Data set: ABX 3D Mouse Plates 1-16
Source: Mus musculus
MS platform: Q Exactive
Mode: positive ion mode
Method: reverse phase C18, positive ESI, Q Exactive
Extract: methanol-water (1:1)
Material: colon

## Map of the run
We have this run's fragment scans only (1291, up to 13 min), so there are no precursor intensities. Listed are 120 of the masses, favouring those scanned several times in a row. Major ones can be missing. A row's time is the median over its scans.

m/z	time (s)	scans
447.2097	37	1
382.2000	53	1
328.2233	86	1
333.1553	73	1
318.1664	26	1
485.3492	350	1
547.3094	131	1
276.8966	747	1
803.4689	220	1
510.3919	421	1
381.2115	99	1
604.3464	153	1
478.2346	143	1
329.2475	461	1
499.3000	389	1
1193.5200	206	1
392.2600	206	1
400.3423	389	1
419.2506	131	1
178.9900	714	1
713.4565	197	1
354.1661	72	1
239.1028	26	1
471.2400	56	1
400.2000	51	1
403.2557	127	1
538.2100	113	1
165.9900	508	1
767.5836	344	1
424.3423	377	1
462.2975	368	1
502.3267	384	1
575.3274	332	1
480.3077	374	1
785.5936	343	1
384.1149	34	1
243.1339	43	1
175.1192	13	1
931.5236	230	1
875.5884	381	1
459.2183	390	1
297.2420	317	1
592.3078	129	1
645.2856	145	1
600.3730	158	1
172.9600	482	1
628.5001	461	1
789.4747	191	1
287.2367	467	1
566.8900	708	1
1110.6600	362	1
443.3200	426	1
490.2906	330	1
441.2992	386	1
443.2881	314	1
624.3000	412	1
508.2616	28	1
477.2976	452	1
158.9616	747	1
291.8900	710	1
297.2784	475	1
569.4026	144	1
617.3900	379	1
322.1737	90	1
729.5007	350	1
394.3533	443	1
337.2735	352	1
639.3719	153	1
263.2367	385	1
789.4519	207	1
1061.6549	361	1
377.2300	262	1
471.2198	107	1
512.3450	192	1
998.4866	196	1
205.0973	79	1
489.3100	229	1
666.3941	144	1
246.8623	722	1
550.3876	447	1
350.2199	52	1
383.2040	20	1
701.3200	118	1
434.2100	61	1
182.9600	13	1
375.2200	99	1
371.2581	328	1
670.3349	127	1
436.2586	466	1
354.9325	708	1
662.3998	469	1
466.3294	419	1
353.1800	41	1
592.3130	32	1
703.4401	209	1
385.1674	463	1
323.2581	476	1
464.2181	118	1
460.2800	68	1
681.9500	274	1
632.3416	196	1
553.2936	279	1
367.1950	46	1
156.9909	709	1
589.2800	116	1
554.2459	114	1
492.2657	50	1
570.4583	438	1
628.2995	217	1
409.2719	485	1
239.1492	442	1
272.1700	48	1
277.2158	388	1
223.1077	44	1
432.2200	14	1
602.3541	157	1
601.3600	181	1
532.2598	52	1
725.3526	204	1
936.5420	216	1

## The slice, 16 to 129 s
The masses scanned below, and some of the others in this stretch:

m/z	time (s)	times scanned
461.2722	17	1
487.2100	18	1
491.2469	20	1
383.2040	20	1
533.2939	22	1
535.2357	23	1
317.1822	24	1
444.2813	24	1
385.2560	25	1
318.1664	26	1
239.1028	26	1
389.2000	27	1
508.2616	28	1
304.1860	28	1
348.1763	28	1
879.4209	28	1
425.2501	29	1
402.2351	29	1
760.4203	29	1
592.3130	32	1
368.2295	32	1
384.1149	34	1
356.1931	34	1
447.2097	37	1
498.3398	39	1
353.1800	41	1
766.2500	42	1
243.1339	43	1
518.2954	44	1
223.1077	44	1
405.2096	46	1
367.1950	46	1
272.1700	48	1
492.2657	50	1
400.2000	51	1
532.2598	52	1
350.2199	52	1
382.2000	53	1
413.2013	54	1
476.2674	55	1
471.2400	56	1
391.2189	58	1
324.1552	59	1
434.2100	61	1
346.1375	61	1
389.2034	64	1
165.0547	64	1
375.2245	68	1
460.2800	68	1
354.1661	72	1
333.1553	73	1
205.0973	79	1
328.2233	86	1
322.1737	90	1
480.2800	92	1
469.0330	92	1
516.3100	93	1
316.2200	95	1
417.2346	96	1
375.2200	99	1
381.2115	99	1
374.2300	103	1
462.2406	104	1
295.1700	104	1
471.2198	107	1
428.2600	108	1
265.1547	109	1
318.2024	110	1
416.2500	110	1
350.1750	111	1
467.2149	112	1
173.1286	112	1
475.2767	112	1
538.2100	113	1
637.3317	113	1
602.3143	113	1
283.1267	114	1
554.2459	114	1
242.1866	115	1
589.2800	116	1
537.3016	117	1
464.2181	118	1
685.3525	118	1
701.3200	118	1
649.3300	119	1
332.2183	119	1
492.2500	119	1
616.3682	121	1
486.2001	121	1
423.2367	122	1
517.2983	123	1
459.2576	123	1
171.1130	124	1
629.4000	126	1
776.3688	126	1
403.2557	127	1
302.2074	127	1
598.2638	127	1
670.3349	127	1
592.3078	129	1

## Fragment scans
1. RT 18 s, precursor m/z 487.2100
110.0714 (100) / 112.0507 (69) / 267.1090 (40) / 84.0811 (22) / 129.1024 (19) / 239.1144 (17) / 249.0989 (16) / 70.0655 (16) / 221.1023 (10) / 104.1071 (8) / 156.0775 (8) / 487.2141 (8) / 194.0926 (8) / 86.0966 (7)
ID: Fragments with one fitting formula: 129.1024 C6H13N2O+, 112.0507 C4H6N3O+, 110.0714 C5H8N3+, 104.1071 C5H14NO+, 86.0966 C5H12N+, 84.0811 C5H10N+, 70.0655 C4H8N+. No formula scored well. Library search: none.

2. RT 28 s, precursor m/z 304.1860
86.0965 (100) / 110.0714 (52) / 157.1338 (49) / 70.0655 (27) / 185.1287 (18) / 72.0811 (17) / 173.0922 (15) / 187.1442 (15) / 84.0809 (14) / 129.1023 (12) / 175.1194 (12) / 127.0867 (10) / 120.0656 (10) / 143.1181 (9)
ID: Likely formula C13H25N3O5 ([M+H]+, ion C13H26N3O5+). Class: Polypeptides.
Peak assignments: 70.0655: C4H8N+; 72.0811: C4H10N+; 84.0809: C5H10N+; 86.0965: C5H12N+; 110.0714: C5H8N3+; 120.0656: C4H10NO3+; 127.0867: C6H11N2O+; 129.1023: C6H13N2O+; 143.1181: C7H15N2O+; 157.1338: C8H17N2O+; 173.0922: C7H13N2O3+; 185.1287: C9H17N2O2+; 187.1442: C9H19N2O2+
Chance of each structure for C13H25N3O5 [M+H]+: Ile-Ala-Thr, CCC(C)C(N)C(=O)NC(C)C(=O)NC(C(=O)O)C(C)O (0.24); Leu-Ala-Thr, CC(C)CC(N)C(=O)NC(C)C(=O)NC(C(=O)O)C(C)O (0.06); other (0.70)

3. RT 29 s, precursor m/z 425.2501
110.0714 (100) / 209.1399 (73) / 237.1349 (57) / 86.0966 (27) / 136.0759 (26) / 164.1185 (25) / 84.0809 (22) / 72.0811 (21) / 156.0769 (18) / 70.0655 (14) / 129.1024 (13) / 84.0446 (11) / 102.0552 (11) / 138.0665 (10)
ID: Likely formula C19H32N6O5 ([M+H]+, ion C19H33N6O5+). Class: Polypeptides.
Peak assignments: 70.0655: C4H8N+; 72.0811: C4H10N+; 84.0446: C4H6NO+; 84.0809: C5H10N+; 86.0966: C5H12N+; 102.0552: C4H8NO2+; 110.0714: C5H8N3+; 129.1024: C6H13N2O+; 136.0759: C8H10NO+; 138.0665: C6H8N3O+; 156.0769: C6H10N3O2+; 164.1185: C9H14N3+; 209.1399: C10H17N4O+; 237.1349: C11H17N4O2+
Chance of each structure for C19H32N6O5 [M+H]+: CCC(C)C(NC(=O)C(NC(=O)C(N)Cc1cnc[nH]1)C(C)C)C(=O)NCC(=O)O (in silico) (0.08); CC(C)CC(NC(=O)C(NC(=O)C(N)Cc1cnc[nH]1)C(C)C)C(=O)NCC(=O)O (in silico) (0.07); other (0.85)

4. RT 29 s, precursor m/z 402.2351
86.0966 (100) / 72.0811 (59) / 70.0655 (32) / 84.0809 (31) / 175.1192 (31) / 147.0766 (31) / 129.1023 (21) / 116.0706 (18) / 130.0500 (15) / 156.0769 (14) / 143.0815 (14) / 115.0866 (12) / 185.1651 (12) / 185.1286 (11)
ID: Likely formula C17H31N5O6 ([M+H]+, ion C17H32N5O6+).
Peak assignments: 70.0655: C4H8N+; 72.0811: C4H10N+; 84.0809: C5H10N+; 86.0966: C5H12N+; 115.0866: C5H11N2O+; 116.0706: C5H10NO2+; 129.1023: C6H13N2O+; 130.0500: C5H8NO3+; 143.0815: C6H11N2O2+; 147.0766: C5H11N2O3+; 156.0769: C6H10N3O2+; 175.1192: C6H15N4O2+; 185.1286: C9H17N2O2+; 185.1651: C10H21N2O+

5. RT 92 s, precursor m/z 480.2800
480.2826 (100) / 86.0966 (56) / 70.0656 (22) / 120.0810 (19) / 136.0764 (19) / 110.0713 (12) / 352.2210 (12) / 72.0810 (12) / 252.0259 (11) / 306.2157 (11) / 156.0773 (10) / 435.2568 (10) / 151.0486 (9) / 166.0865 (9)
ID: Likely formula C21H39N5O6 ([M+Na]+, ion C21H39N5NaO6+).
Peak assignments: 70.0656: C4H8N+; 72.0810: C4H10N+; 86.0966: C5H12N+; 110.0713: C5H8N3+; 120.0810: C8H10N+; 136.0764: C8H10NO+; 151.0486: C5H8N2NaO2+; 156.0773: C6H10N3O2+; 166.0865: C9H12NO2+; 306.2157: C15H29N3NaO2+; 352.2210: C16H31N3NaO4+; 435.2568: C20H36N4NaO5+ (CH3NO lost); 480.2826: C21H39N5NaO6+ precursor

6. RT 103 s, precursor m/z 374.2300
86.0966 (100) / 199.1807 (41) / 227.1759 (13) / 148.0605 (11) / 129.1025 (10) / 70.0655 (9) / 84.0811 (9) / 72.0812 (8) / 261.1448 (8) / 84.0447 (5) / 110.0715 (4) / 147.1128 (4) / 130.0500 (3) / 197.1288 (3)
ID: [M+H]+ of C17H31N3O6; a weak lead is Ile-Ile-Glu, CCC(C)C(N)C(=O)NC(C(=O)NC(CCC(=O)O)C(=O)O)C(C)CC or something close to it.
Peak assignments: 70.0655: C4H8N+; 72.0812: C4H10N+; 84.0447: C4H6NO+; 84.0811: C5H10N+; 86.0966: C5H12N+; 110.0715: C5H8N3+; 129.1025: C6H13N2O+; 148.0605: C5H10NO4+; 199.1807: C11H23N2O+; 227.1759: C12H23N2O2+; 261.1448: C11H21N2O5+
Chance of each structure for C17H31N3O6 [M+H]+: Ile-Ile-Glu, CCC(C)C(N)C(=O)NC(C(=O)NC(CCC(=O)O)C(=O)O)C(C)CC (0.17); Leu-Leu-Glu, CC(C)CC(N)C(=O)NC(CC(C)C)C(=O)NC(CCC(=O)O)C(=O)O (0.10); Ile-Leu-Glu, CCC(C)C(N)C(=O)NC(CC(C)C)C(=O)NC(CCC(=O)O)C(=O)O (0.07); Leu-Ile-Glu, CCC(C)C(NC(=O)C(N)CC(C)C)C(=O)NC(CCC(=O)O)C(=O)O (0.05); other (0.61)

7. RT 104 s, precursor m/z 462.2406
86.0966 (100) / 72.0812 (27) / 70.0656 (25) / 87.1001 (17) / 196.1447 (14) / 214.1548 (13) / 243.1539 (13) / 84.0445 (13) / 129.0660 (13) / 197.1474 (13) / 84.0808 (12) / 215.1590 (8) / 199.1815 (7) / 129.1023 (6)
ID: Fragments with one fitting formula: 129.1023 C6H13N2O+, 129.0660 C5H9N2O2+, 86.0966 C5H12N+, 84.0808 C5H10N+, 84.0445 C4H6NO+, 72.0812 C4H10N+, 70.0656 C4H8N+. No formula scored well. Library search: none.

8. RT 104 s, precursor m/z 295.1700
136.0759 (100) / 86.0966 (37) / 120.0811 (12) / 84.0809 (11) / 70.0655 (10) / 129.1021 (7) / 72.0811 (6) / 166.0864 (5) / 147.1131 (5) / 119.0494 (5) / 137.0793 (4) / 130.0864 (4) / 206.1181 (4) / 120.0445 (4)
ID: Fragments with one fitting formula: 129.1021 C6H13N2O+, 120.0811 C8H10N+, 86.0966 C5H12N+, 84.0809 C5H10N+, 72.0811 C4H10N+, 70.0655 C4H8N+. No formula scored well. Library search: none.

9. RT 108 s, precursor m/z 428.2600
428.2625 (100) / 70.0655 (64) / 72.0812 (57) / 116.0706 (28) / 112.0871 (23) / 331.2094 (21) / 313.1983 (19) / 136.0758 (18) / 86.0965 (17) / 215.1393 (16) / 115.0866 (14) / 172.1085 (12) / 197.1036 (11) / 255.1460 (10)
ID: Likely formula C18H33N7O5 ([M+H]+, ion C18H34N7O5+).
Peak assignments: 70.0655: C4H8N+; 72.0812: C4H10N+; 86.0965: C5H12N+; 112.0871: C5H10N3+; 115.0866: C5H11N2O+; 116.0706: C5H10NO2+; 136.0758: C8H10NO+; 172.1085: C7H14N3O2+; 197.1036: C8H13N4O2+; 215.1393: C10H19N2O3+; 255.1460: C11H19N4O3+; 313.1983: C13H25N6O3+; 331.2094: C13H27N6O4+ (C5H7NO lost); 428.2625: C18H34N7O5+ precursor
Chance of each structure for C18H33N7O5 [M+H]+: CC(C)C(N)C(=O)NCC(=O)NC(CCCNC(=N)N)C(=O)N1CCCC1C(=O)O (in silico) (0.10); other (0.90)

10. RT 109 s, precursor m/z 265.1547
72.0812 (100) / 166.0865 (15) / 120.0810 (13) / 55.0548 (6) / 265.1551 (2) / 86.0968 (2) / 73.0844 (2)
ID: Likely Valylphenylalanine, CC(C)C(N)C(=O)NC(Cc1ccccc1)C(=O)O or a close isomer (C14H20N2O3, [M+H]+). Class: Carboxylic acids and derivatives.
Peak assignments: 55.0548: C4H7+; 72.0812: C4H10N+; 120.0810: C8H10N+; 166.0865: C9H12NO2+ (C5H9NO lost); 265.1551: C14H21N2O3+ precursor

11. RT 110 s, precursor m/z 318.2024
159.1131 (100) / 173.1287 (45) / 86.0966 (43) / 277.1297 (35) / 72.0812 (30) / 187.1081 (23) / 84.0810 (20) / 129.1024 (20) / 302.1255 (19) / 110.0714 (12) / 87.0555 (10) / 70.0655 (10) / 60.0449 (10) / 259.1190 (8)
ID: Likely formula C14H27N3O5 ([M+H]+, ion C14H28N3O5+). Class: Carboxylic acids and derivatives.
Peak assignments: 60.0449: C2H6NO+; 70.0655: C4H8N+; 72.0812: C4H10N+; 84.0810: C5H10N+; 86.0966: C5H12N+; 87.0555: C3H7N2O+; 110.0714: C5H8N3+; 129.1024: C6H13N2O+; 159.1131: C7H15N2O2+; 173.1287: C8H17N2O2+; 187.1081: C8H15N2O3+
Chance of each structure for C14H27N3O5 [M+H]+: Ser-Val-Ile, CCC(C)C(NC(=O)C(NC(=O)C(N)CO)C(C)C)C(=O)O (0.20); Ser-Val-Leu, CC(C)CC(NC(=O)C(NC(=O)C(N)CO)C(C)C)C(=O)O (0.15); Ser-Leu-Val, CC(C)CC(NC(=O)C(N)CO)C(=O)NC(C(=O)O)C(C)C (0.07); other (0.58)

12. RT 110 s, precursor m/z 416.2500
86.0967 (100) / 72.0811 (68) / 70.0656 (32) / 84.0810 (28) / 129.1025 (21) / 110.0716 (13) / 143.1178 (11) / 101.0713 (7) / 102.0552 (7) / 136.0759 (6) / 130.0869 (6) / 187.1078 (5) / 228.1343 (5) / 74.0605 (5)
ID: Tentative composition C18H34N5O6+.
Peak assignments: 70.0656: C4H8N+; 72.0811: C4H10N+; 74.0605: C3H8NO+; 84.0810: C5H10N+; 86.0967: C5H12N+; 101.0713: C4H9N2O+; 102.0552: C4H8NO2+; 110.0716: C5H8N3+; 129.1025: C6H13N2O+; 130.0869: C6H12NO2+; 136.0759: C8H10NO+; 143.1178: C7H15N2O+; 187.1078: C8H15N2O3+; 228.1343: C10H18N3O3+

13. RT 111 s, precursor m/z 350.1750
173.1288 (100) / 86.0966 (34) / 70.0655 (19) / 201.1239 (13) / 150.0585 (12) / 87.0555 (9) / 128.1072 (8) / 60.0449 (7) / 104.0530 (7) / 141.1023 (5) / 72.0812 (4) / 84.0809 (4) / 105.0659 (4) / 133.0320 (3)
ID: Likely formula C14H27N3O5S ([M+H]+, ion C14H28N3O5S+). Class: Carboxylic acids and derivatives.
Peak assignments: 60.0449: C2H6NO+; 70.0655: C4H8N+; 72.0812: C4H10N+; 86.0966: C5H12N+; 87.0555: C3H7N2O+; 104.0530: C4H10NS+; 128.1072: C7H14NO+; 141.1023: C7H13N2O+; 150.0585: C5H12NO2S+; 173.1288: C8H17N2O2+; 201.1239: C9H17N2O3+

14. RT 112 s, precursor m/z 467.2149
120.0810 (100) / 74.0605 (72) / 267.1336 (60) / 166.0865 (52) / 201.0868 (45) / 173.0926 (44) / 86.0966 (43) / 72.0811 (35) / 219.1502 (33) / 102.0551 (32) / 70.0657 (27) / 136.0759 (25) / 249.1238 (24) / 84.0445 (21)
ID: Tentative composition C21H31N4O8+.
Peak assignments: 70.0657: C4H8N+; 72.0811: C4H10N+; 74.0605: C3H8NO+; 84.0445: C4H6NO+; 86.0966: C5H12N+; 102.0551: C4H8NO2+; 120.0810: C8H10N+; 136.0759: C8H10NO+; 166.0865: C9H12NO2+; 173.0926: C7H13N2O3+; 201.0868: C8H13N2O4+; 219.1502: C13H19N2O+; 249.1238: C13H17N2O3+; 267.1336: C13H19N2O4+

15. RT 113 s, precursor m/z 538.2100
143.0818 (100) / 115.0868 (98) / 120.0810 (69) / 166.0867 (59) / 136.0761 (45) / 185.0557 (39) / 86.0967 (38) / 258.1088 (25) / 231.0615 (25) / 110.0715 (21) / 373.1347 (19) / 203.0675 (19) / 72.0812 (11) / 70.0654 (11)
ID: Fragments with one fitting formula: 166.0867 C9H12NO2+, 143.0818 C6H11N2O2+, 136.0761 C8H10NO+, 120.0810 C8H10N+, 115.0868 C5H11N2O+, 110.0715 C5H8N3+, 86.0967 C5H12N+, 72.0812 C4H10N+, 70.0654 C4H8N+. No formula scored well. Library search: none.

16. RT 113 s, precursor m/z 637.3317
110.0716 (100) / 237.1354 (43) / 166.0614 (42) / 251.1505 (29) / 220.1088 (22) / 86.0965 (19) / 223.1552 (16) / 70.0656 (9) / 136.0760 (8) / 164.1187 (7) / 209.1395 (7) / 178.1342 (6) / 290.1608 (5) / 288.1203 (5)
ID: Fragments with one fitting formula: 164.1187 C9H14N3+, 136.0760 C8H10NO+, 110.0716 C5H8N3+, 86.0965 C5H12N+, 70.0656 C4H8N+. No formula scored well. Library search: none.

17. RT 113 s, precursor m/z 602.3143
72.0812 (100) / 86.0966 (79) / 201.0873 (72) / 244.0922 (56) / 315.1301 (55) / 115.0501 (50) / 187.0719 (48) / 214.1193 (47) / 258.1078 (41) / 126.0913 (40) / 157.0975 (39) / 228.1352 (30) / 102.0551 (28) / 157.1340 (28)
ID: Likely formula C25H43N7O10 ([M+H]+, ion C25H44N7O10+). Class: Polypeptides.
Peak assignments: 72.0812: C4H10N+; 86.0966: C5H12N+; 102.0551: C4H8NO2+; 115.0501: C4H7N2O2+; 126.0913: C7H12NO+; 157.0975: C7H13N2O2+; 157.1340: C8H17N2O+; 201.0873: C8H13N2O4+; 214.1193: C9H16N3O3+; 228.1352: C10H18N3O3+; 244.0922: C9H14N3O5+

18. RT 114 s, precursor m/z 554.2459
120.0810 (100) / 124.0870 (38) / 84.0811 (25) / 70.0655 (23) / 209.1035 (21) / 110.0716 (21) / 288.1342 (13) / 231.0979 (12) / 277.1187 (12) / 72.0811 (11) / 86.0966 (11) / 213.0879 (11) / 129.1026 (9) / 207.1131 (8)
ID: Tentative composition C24H37N6O7S+. The selected precursor is its M+1 isotope peak.

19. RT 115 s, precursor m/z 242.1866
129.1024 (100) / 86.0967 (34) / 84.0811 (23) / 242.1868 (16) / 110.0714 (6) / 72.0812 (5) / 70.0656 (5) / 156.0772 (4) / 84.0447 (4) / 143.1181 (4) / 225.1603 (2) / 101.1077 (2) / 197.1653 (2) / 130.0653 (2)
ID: [M+H-H2O]+ of C12H25N3O3; a weak lead is isoleucyl-lysine, CCC(C)C(N)C(=O)NC(CCCCN)C(=O)O or something close to it. Class: Carboxylic acids and derivatives.
Peak assignments: 70.0656: C4H8N+; 72.0812: C4H10N+; 84.0811: C5H10N+; 86.0967: C5H12N+; 110.0714: C5H8N3+; 129.1024: C6H13N2O+; 156.0772: C6H10N3O2+ (C6H14 lost); 242.1868: C12H24N3O2+ precursor
Chance of each structure: isoleucyl-lysine, CCC(C)C(N)C(=O)NC(CCCCN)C(=O)O as [M+H-H2O]+ (0.09); 3-(4-aminobutyl)-6-(2-methylpropyl)piperazine-2,5-dione, CC(C)CC1NC(=O)C(CCCCN)NC1=O as [M+H]+ (0.08); other (0.83)

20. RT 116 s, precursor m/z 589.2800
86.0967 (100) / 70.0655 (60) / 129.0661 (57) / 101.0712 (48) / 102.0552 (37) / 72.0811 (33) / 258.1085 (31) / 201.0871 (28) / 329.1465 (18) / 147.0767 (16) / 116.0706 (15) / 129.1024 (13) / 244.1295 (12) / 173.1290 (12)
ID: Likely formula C24H40N6O11 ([M+H]+, ion C24H41N6O11+).
Peak assignments: 70.0655: C4H8N+; 72.0811: C4H10N+; 86.0967: C5H12N+; 101.0712: C4H9N2O+; 102.0552: C4H8NO2+; 116.0706: C5H10NO2+; 129.0661: C5H9N2O2+; 129.1024: C6H13N2O+; 147.0767: C5H11N2O3+; 173.1290: C8H17N2O2+; 201.0871: C8H13N2O4+; 244.1295: C10H18N3O4+; 258.1085: C10H16N3O5+; 329.1465: C13H21N4O6+

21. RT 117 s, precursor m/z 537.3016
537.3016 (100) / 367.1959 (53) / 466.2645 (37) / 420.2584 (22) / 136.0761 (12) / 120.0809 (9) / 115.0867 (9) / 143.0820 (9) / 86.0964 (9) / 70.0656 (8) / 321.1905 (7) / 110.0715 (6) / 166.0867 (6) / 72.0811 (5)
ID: Tentative composition C23H42N6NaO7+. This scan alone may not settle the call.
Peak assignments: 70.0656: C4H8N+; 72.0811: C4H10N+; 86.0964: C5H12N+; 110.0715: C5H8N3+; 115.0867: C5H11N2O+; 120.0809: C8H10N+; 136.0761: C8H10NO+; 143.0820: C6H11N2O2+; 166.0867: C9H12NO2+; 367.1959: C15H28N4NaO5+; 420.2584: C19H35N5NaO4+; 466.2645: C20H37N5NaO6+ (C3H5NO lost); 537.3016: C23H42N6NaO7+ precursor

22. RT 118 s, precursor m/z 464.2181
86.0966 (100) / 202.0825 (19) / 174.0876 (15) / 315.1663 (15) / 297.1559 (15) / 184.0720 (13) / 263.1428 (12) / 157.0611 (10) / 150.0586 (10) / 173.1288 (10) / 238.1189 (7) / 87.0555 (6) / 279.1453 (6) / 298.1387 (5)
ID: Likely formula C18H33N5O7S ([M+H]+, ion C18H34N5O7S+).
Peak assignments: 86.0966: C5H12N+; 87.0555: C3H7N2O+; 150.0586: C5H12NO2S+; 157.0611: C6H9N2O3+; 173.1288: C8H17N2O2+; 174.0876: C6H12N3O3+; 184.0720: C7H10N3O3+; 202.0825: C7H12N3O4+; 238.1189: C11H16N3O3+; 263.1428: C11H23N2O3S+; 297.1559: C13H21N4O4+; 298.1387: C17H20N3S+; 315.1663: C13H23N4O5+
Chance of each structure for C18H33N5O7S [M+H]+: CCC(C)C(NC(=O)C(CO)NC(=O)C(N)CC(N)=O)C(=O)NC(CCSC)C(=O)O (in silico) (0.10); CSCCC(NC(=O)C(CC(C)C)NC(=O)C(CO)NC(=O)C(N)CC(N)=O)C(=O)O (in silico) (0.06); other (0.84)

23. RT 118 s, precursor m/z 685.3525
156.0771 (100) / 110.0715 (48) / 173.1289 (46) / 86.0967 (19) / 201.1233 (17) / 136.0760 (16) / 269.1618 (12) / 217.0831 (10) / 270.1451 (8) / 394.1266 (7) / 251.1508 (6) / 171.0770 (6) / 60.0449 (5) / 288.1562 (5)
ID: Likely formula C29H48N8O11 ([M+H]+, ion C29H49N8O11+).
Peak assignments: 60.0449: C2H6NO+; 86.0967: C5H12N+; 110.0715: C5H8N3+; 136.0760: C8H10NO+; 156.0771: C6H10N3O2+; 171.0770: C7H11N2O3+; 173.1289: C8H17N2O2+; 201.1233: C9H17N2O3+; 251.1508: C12H19N4O2+; 269.1618: C12H21N4O3+; 270.1451: C12H20N3O4+

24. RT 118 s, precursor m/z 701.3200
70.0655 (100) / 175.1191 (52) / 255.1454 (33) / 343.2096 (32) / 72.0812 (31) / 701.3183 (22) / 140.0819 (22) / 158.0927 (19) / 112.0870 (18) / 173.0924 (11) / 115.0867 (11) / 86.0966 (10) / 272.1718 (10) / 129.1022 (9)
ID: Tentative composition C27H45N10O12+.
Peak assignments: 70.0655: C4H8N+; 72.0812: C4H10N+; 86.0966: C5H12N+; 112.0870: C5H10N3+; 115.0867: C5H11N2O+; 129.1022: C6H13N2O+; 140.0819: C6H10N3O+; 158.0927: C6H12N3O2+; 173.0924: C7H13N2O3+; 175.1191: C6H15N4O2+; 255.1454: C11H19N4O3+; 272.1718: C11H22N5O3+; 701.3183: C27H45N10O12+ precursor
Chance of each structure for C27H44N10O12 [M+H]+: CC(N)C(=O)NCC(=O)NC(CC(=O)O)C(=O)NC(CC(=O)O)C(=O)NC(C)C(=O)N1CCCC1C(=O)NC(CCCN=C(N)N)C(=O)O (0.21); other (0.79)

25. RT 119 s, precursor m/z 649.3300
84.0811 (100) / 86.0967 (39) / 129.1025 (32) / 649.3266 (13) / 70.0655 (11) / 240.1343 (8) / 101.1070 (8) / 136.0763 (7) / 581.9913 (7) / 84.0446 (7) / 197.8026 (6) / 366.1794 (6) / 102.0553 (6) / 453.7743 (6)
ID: Tentative composition C29H45N8O9+. The call may need more than this one scan.
Peak assignments: 70.0655: C4H8N+; 84.0446: C4H6NO+; 84.0811: C5H10N+; 86.0967: C5H12N+; 101.1070: C5H13N2+; 102.0553: C4H8NO2+; 129.1025: C6H13N2O+; 136.0763: C8H10NO+; 240.1343: C11H18N3O3+; 649.3266: C29H45N8O9+ precursor

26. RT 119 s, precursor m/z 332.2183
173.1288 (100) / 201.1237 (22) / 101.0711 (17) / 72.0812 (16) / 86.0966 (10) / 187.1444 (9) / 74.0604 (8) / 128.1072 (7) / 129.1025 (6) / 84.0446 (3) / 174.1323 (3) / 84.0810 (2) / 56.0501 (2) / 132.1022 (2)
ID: Likely formula C15H29N3O5 ([M+H]+, ion C15H30N3O5+).
Peak assignments: 72.0812: C4H10N+; 74.0604: C3H8NO+; 86.0966: C5H12N+; 101.0711: C4H9N2O+; 128.1072: C7H14NO+; 129.1025: C6H13N2O+; 173.1288: C8H17N2O2+; 187.1444: C9H19N2O2+; 201.1237: C9H17N2O3+
Chance of each structure for C15H29N3O5 [M+H]+: Thr-Val-Leu, CC(C)CC(NC(=O)C(NC(=O)C(N)C(C)O)C(C)C)C(=O)O (0.20); Thr-Val-Ile, CCC(C)C(NC(=O)C(NC(=O)C(N)C(C)O)C(C)C)C(=O)O (0.14); other (0.66)

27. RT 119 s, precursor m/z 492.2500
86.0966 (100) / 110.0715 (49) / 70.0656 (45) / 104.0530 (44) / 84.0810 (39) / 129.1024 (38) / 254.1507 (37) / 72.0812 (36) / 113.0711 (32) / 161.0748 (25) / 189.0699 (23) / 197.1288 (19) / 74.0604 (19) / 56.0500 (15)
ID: Tentative composition C20H38N5O7S+.
Peak assignments: 56.0500: C3H6N+; 70.0656: C4H8N+; 72.0812: C4H10N+; 74.0604: C3H8NO+; 84.0810: C5H10N+; 86.0966: C5H12N+; 104.0530: C4H10NS+; 110.0715: C5H8N3+; 113.0711: C5H9N2O+; 129.1024: C6H13N2O+; 161.0748: C6H13N2OS+; 197.1288: C10H17N2O2+; 254.1507: C12H20N3O3+

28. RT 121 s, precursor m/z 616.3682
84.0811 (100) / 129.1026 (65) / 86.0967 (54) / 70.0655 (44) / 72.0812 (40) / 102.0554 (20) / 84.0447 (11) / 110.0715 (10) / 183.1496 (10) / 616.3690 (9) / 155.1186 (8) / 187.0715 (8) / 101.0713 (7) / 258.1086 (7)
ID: Tentative composition C27H50N7O9+.
Peak assignments: 70.0655: C4H8N+; 72.0812: C4H10N+; 84.0447: C4H6NO+; 84.0811: C5H10N+; 86.0967: C5H12N+; 101.0713: C4H9N2O+; 102.0554: C4H8NO2+; 110.0715: C5H8N3+; 129.1026: C6H13N2O+; 155.1186: C8H15N2O+; 183.1496: C10H19N2O+; 187.0715: C7H11N2O4+; 258.1086: C10H16N3O5+; 616.3690: C27H50N7O9+ precursor

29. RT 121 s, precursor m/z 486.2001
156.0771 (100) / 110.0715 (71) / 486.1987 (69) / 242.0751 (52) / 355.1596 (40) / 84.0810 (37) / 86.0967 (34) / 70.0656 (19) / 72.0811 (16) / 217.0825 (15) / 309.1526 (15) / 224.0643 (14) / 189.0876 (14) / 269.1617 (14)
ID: Appears at about the same time as scan 22, and the two masses fit one molecule, C18H33N5O7S, as [M+H]+ there and [M+Na]+ here. So this ion is probably C18H33N5NaO7S+.
Peak assignments: 70.0656: C4H8N+; 72.0811: C4H10N+; 84.0810: C5H10N+; 86.0967: C5H12N+; 110.0715: C5H8N3+; 156.0771: C6H10N3O2+; 189.0876: C7H13N2O4+; 217.0825: C8H13N2O5+; 224.0643: C7H11N3NaO4+; 355.1596: C13H24N4NaO6+; 486.1987: C18H33N5NaO7S+ precursor

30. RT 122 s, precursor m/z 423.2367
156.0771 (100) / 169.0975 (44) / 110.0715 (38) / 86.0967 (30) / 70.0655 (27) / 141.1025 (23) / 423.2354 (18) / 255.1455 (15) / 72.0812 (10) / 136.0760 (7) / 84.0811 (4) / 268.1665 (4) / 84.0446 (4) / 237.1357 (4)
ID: Likely formula C19H30N6O5 ([M+H]+, ion C19H31N6O5+). Class: Polypeptides.
Peak assignments: 70.0655: C4H8N+; 72.0812: C4H10N+; 84.0446: C4H6NO+; 84.0811: C5H10N+; 86.0967: C5H12N+; 110.0715: C5H8N3+; 136.0760: C8H10NO+; 141.1025: C7H13N2O+; 156.0771: C6H10N3O2+; 169.0975: C8H13N2O2+; 237.1357: C11H17N4O2+; 255.1455: C11H19N4O3+; 268.1665: C13H22N3O3+; 423.2354: C19H31N6O5+ precursor
Chance of each structure for C19H30N6O5 [M+H]+: CC(NC(=O)C1CCCN1)C(=O)NC(C(=O)NC(Cc1cnc[nH]1)C(=O)O)C(C)C (in silico) (0.13); CC(N)C(=O)N1CCCC1C(=O)NC(C(=O)NC(Cc1cnc[nH]1)C(=O)O)C(C)C (in silico) (0.08); other (0.79)

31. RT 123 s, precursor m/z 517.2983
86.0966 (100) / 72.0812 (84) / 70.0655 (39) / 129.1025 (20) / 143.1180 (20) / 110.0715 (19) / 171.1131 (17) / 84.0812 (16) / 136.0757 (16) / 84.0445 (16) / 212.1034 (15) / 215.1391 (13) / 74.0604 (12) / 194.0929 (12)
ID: Tentative composition C22H41N6O8+. This scan alone may not settle the call.
Peak assignments: 70.0655: C4H8N+; 72.0812: C4H10N+; 74.0604: C3H8NO+; 84.0445: C4H6NO+; 84.0812: C5H10N+; 86.0966: C5H12N+; 110.0715: C5H8N3+; 129.1025: C6H13N2O+; 136.0757: C8H10NO+; 143.1180: C7H15N2O+; 171.1131: C8H15N2O2+; 194.0929: C9H12N3O2+; 212.1034: C9H14N3O3+; 215.1391: C10H19N2O3+

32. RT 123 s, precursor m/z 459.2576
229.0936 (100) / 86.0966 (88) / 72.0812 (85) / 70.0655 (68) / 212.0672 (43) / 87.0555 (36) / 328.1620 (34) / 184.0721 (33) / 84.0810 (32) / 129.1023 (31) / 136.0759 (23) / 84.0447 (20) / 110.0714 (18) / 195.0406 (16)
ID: Fragments with one fitting formula: 136.0759 C8H10NO+, 129.1023 C6H13N2O+, 110.0714 C5H8N3+, 87.0555 C3H7N2O+, 86.0966 C5H12N+, 84.0810 C5H10N+, 84.0447 C4H6NO+, 72.0812 C4H10N+, 70.0655 C4H8N+. No formula scored well. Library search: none.

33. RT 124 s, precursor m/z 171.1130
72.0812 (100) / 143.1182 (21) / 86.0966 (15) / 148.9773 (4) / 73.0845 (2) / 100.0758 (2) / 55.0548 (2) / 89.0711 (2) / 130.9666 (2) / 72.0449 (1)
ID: Likely formula C8H14N2O2 ([M+H]+, ion C8H15N2O2+). Class: Carboxylic acids and derivatives.
Peak assignments: 72.0812: C4H10N+ (C4H5NO2 lost); 86.0966: C5H12N+ (C3H3NO2 lost); 143.1182: C7H15N2O+ (CO lost)
Chance of each structure for C8H14N2O2 [M+H]+: 2-methyl-5-propan-2-yl-2,5-dihydropyrazine-3,6-diol, CC1N=C(O)C(C(C)C)N=C1O (0.35); other (0.65)

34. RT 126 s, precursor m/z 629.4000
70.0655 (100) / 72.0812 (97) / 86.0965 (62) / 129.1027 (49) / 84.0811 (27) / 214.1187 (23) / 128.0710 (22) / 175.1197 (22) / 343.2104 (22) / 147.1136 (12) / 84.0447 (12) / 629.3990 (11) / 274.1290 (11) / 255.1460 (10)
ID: Likely formula C28H52N8O8 ([M+H]+, ion C28H53N8O8+).
Peak assignments: 70.0655: C4H8N+; 72.0812: C4H10N+; 84.0447: C4H6NO+; 84.0811: C5H10N+; 86.0965: C5H12N+; 128.0710: C6H10NO2+; 129.1027: C6H13N2O+; 147.1136: C6H15N2O2+; 175.1197: C6H15N4O2+; 214.1187: C9H16N3O3+; 255.1460: C11H19N4O3+; 274.1290: C12H20NO6+; 629.3990: C28H53N8O8+ precursor

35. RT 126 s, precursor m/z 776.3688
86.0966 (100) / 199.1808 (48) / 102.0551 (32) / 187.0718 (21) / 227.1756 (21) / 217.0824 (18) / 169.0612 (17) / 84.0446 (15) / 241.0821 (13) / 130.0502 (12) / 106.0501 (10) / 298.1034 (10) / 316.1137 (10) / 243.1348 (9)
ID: Fragments with one fitting formula: 169.0612 C7H9N2O3+, 130.0502 C5H8NO3+, 106.0501 C3H8NO3+, 102.0551 C4H8NO2+, 86.0966 C5H12N+, 84.0446 C4H6NO+. No formula scored well. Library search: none.

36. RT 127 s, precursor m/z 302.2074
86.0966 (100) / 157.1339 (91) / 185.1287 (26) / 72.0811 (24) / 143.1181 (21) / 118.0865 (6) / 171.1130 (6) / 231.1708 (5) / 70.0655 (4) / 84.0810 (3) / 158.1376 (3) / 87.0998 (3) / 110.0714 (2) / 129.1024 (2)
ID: [M+H]+ of C14H27N3O4; a weak lead is Ala-Ile-Val, CCC(C)C(NC(=O)C(C)N)C(=O)NC(C(=O)O)C(C)C or something close to it.
Peak assignments: 72.0811: C4H10N+; 86.0966: C5H12N+; 118.0865: C5H12NO2+; 143.1181: C7H15N2O+; 157.1339: C8H17N2O+; 171.1130: C8H15N2O2+; 185.1287: C9H17N2O2+; 231.1708: C11H23N2O3+ (C3H5NO lost)

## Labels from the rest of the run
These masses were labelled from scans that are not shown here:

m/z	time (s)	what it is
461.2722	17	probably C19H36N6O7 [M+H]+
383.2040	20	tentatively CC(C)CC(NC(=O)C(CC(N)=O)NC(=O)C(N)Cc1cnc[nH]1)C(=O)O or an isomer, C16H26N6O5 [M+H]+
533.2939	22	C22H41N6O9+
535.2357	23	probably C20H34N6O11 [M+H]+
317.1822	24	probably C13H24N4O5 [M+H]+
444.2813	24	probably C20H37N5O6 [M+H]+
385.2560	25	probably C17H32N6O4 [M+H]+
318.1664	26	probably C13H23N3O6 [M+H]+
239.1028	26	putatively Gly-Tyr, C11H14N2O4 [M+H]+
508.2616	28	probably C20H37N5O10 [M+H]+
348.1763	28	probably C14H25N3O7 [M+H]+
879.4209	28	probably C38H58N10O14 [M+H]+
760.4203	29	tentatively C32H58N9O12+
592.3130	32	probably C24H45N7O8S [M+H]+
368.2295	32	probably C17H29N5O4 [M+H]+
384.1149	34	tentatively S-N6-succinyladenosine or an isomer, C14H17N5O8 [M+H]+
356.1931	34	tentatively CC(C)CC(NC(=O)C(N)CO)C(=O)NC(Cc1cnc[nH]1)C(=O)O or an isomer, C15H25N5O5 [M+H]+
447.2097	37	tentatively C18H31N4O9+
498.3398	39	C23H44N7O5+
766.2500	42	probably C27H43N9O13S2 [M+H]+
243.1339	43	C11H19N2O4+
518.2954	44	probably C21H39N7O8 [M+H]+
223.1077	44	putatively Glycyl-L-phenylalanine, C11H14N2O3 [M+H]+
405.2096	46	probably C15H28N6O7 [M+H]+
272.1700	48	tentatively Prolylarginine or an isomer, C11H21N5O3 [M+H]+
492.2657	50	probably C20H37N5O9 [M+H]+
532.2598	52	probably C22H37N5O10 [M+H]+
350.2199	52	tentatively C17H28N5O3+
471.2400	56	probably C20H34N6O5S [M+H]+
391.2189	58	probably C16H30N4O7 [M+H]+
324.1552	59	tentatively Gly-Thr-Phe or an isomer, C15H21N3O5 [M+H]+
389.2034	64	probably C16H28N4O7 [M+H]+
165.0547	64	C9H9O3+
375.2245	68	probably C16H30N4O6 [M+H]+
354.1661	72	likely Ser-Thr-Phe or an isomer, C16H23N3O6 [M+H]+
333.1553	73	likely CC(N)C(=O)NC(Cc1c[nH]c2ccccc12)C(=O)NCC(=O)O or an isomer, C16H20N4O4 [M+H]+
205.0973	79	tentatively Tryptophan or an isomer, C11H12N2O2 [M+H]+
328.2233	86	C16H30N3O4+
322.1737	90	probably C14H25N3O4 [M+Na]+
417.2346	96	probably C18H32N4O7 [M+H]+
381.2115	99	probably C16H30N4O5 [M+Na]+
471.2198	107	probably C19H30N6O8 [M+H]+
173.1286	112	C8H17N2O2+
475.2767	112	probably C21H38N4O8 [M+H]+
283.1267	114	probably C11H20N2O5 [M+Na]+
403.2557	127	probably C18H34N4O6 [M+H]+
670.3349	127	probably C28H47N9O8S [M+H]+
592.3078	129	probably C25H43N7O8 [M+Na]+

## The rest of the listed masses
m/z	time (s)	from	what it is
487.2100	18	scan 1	unlabelled
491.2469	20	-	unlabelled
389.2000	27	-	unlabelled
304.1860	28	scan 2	probably C13H25N3O5 [M+H]+
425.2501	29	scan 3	probably C19H32N6O5 [M+H]+
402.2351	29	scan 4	probably C17H31N5O6 [M+H]+
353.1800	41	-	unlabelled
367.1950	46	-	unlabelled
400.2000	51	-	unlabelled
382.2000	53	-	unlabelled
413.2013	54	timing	probably [M+Na]+ of the molecule that gives 391.2189 (C16H30N4O7)
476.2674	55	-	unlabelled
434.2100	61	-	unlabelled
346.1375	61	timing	probably [M+Na]+ of the molecule that gives 324.1552 (tentatively Gly-Thr-Phe or an isomer)
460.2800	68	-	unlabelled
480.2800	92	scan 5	probably C21H39N5O6 [M+Na]+
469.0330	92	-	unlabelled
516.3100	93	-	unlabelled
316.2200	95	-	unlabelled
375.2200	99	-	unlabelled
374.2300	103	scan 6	tentatively Ile-Ile-Glu or an isomer, C17H31N3O6 [M+H]+
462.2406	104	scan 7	unlabelled
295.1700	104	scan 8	unlabelled
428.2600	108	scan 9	probably C18H33N7O5 [M+H]+
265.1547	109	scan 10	likely Valylphenylalanine or an isomer, C14H20N2O3 [M+H]+
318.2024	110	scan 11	probably C14H27N3O5 [M+H]+
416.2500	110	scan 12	tentatively C18H34N5O6+
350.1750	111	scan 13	probably C14H27N3O5S [M+H]+
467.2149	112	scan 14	tentatively C21H31N4O8+
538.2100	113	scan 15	unlabelled
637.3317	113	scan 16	unlabelled
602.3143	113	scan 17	probably C25H43N7O10 [M+H]+
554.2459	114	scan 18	perhaps an isotope peak of C24H37N6O7S+
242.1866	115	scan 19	tentatively isoleucyl-lysine or an isomer, C12H25N3O3 [M+H-H2O]+
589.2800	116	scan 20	probably C24H40N6O11 [M+H]+
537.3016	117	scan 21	tentatively C23H42N6NaO7+
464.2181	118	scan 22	probably C18H33N5O7S [M+H]+
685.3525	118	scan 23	probably C29H48N8O11 [M+H]+
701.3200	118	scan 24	tentatively C27H45N10O12+
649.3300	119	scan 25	tentatively C29H45N8O9+
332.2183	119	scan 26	probably C15H29N3O5 [M+H]+
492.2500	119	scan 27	tentatively C20H38N5O7S+
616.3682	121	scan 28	tentatively C27H50N7O9+
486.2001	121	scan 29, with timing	probably [M+Na]+ of the molecule that gives 464.2181 (C18H33N5O7S)
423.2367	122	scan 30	probably C19H30N6O5 [M+H]+
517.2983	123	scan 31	tentatively C22H41N6O8+
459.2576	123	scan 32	unlabelled
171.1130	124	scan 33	probably C8H14N2O2 [M+H]+
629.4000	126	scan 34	probably C28H52N8O8 [M+H]+
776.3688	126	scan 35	unlabelled
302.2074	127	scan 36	tentatively Ala-Ile-Val or an isomer, C14H27N3O4 [M+H]+
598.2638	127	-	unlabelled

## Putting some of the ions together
- At 58 s, 2 masses probably come from one molecule, C16H30N4O7: 391.2189 [M+H]+ and 413.2013 [M+Na]+.
- At 59 s, 2 masses probably come from one molecule, tentatively Gly-Thr-Phe or an isomer (C15H21N3O5): 324.1552 [M+H]+ and 346.1375 [M+Na]+.
- At 118 s, 2 masses probably come from one molecule, C18H33N5O7S: 464.2181 [M+H]+ and 486.2001 [M+Na]+.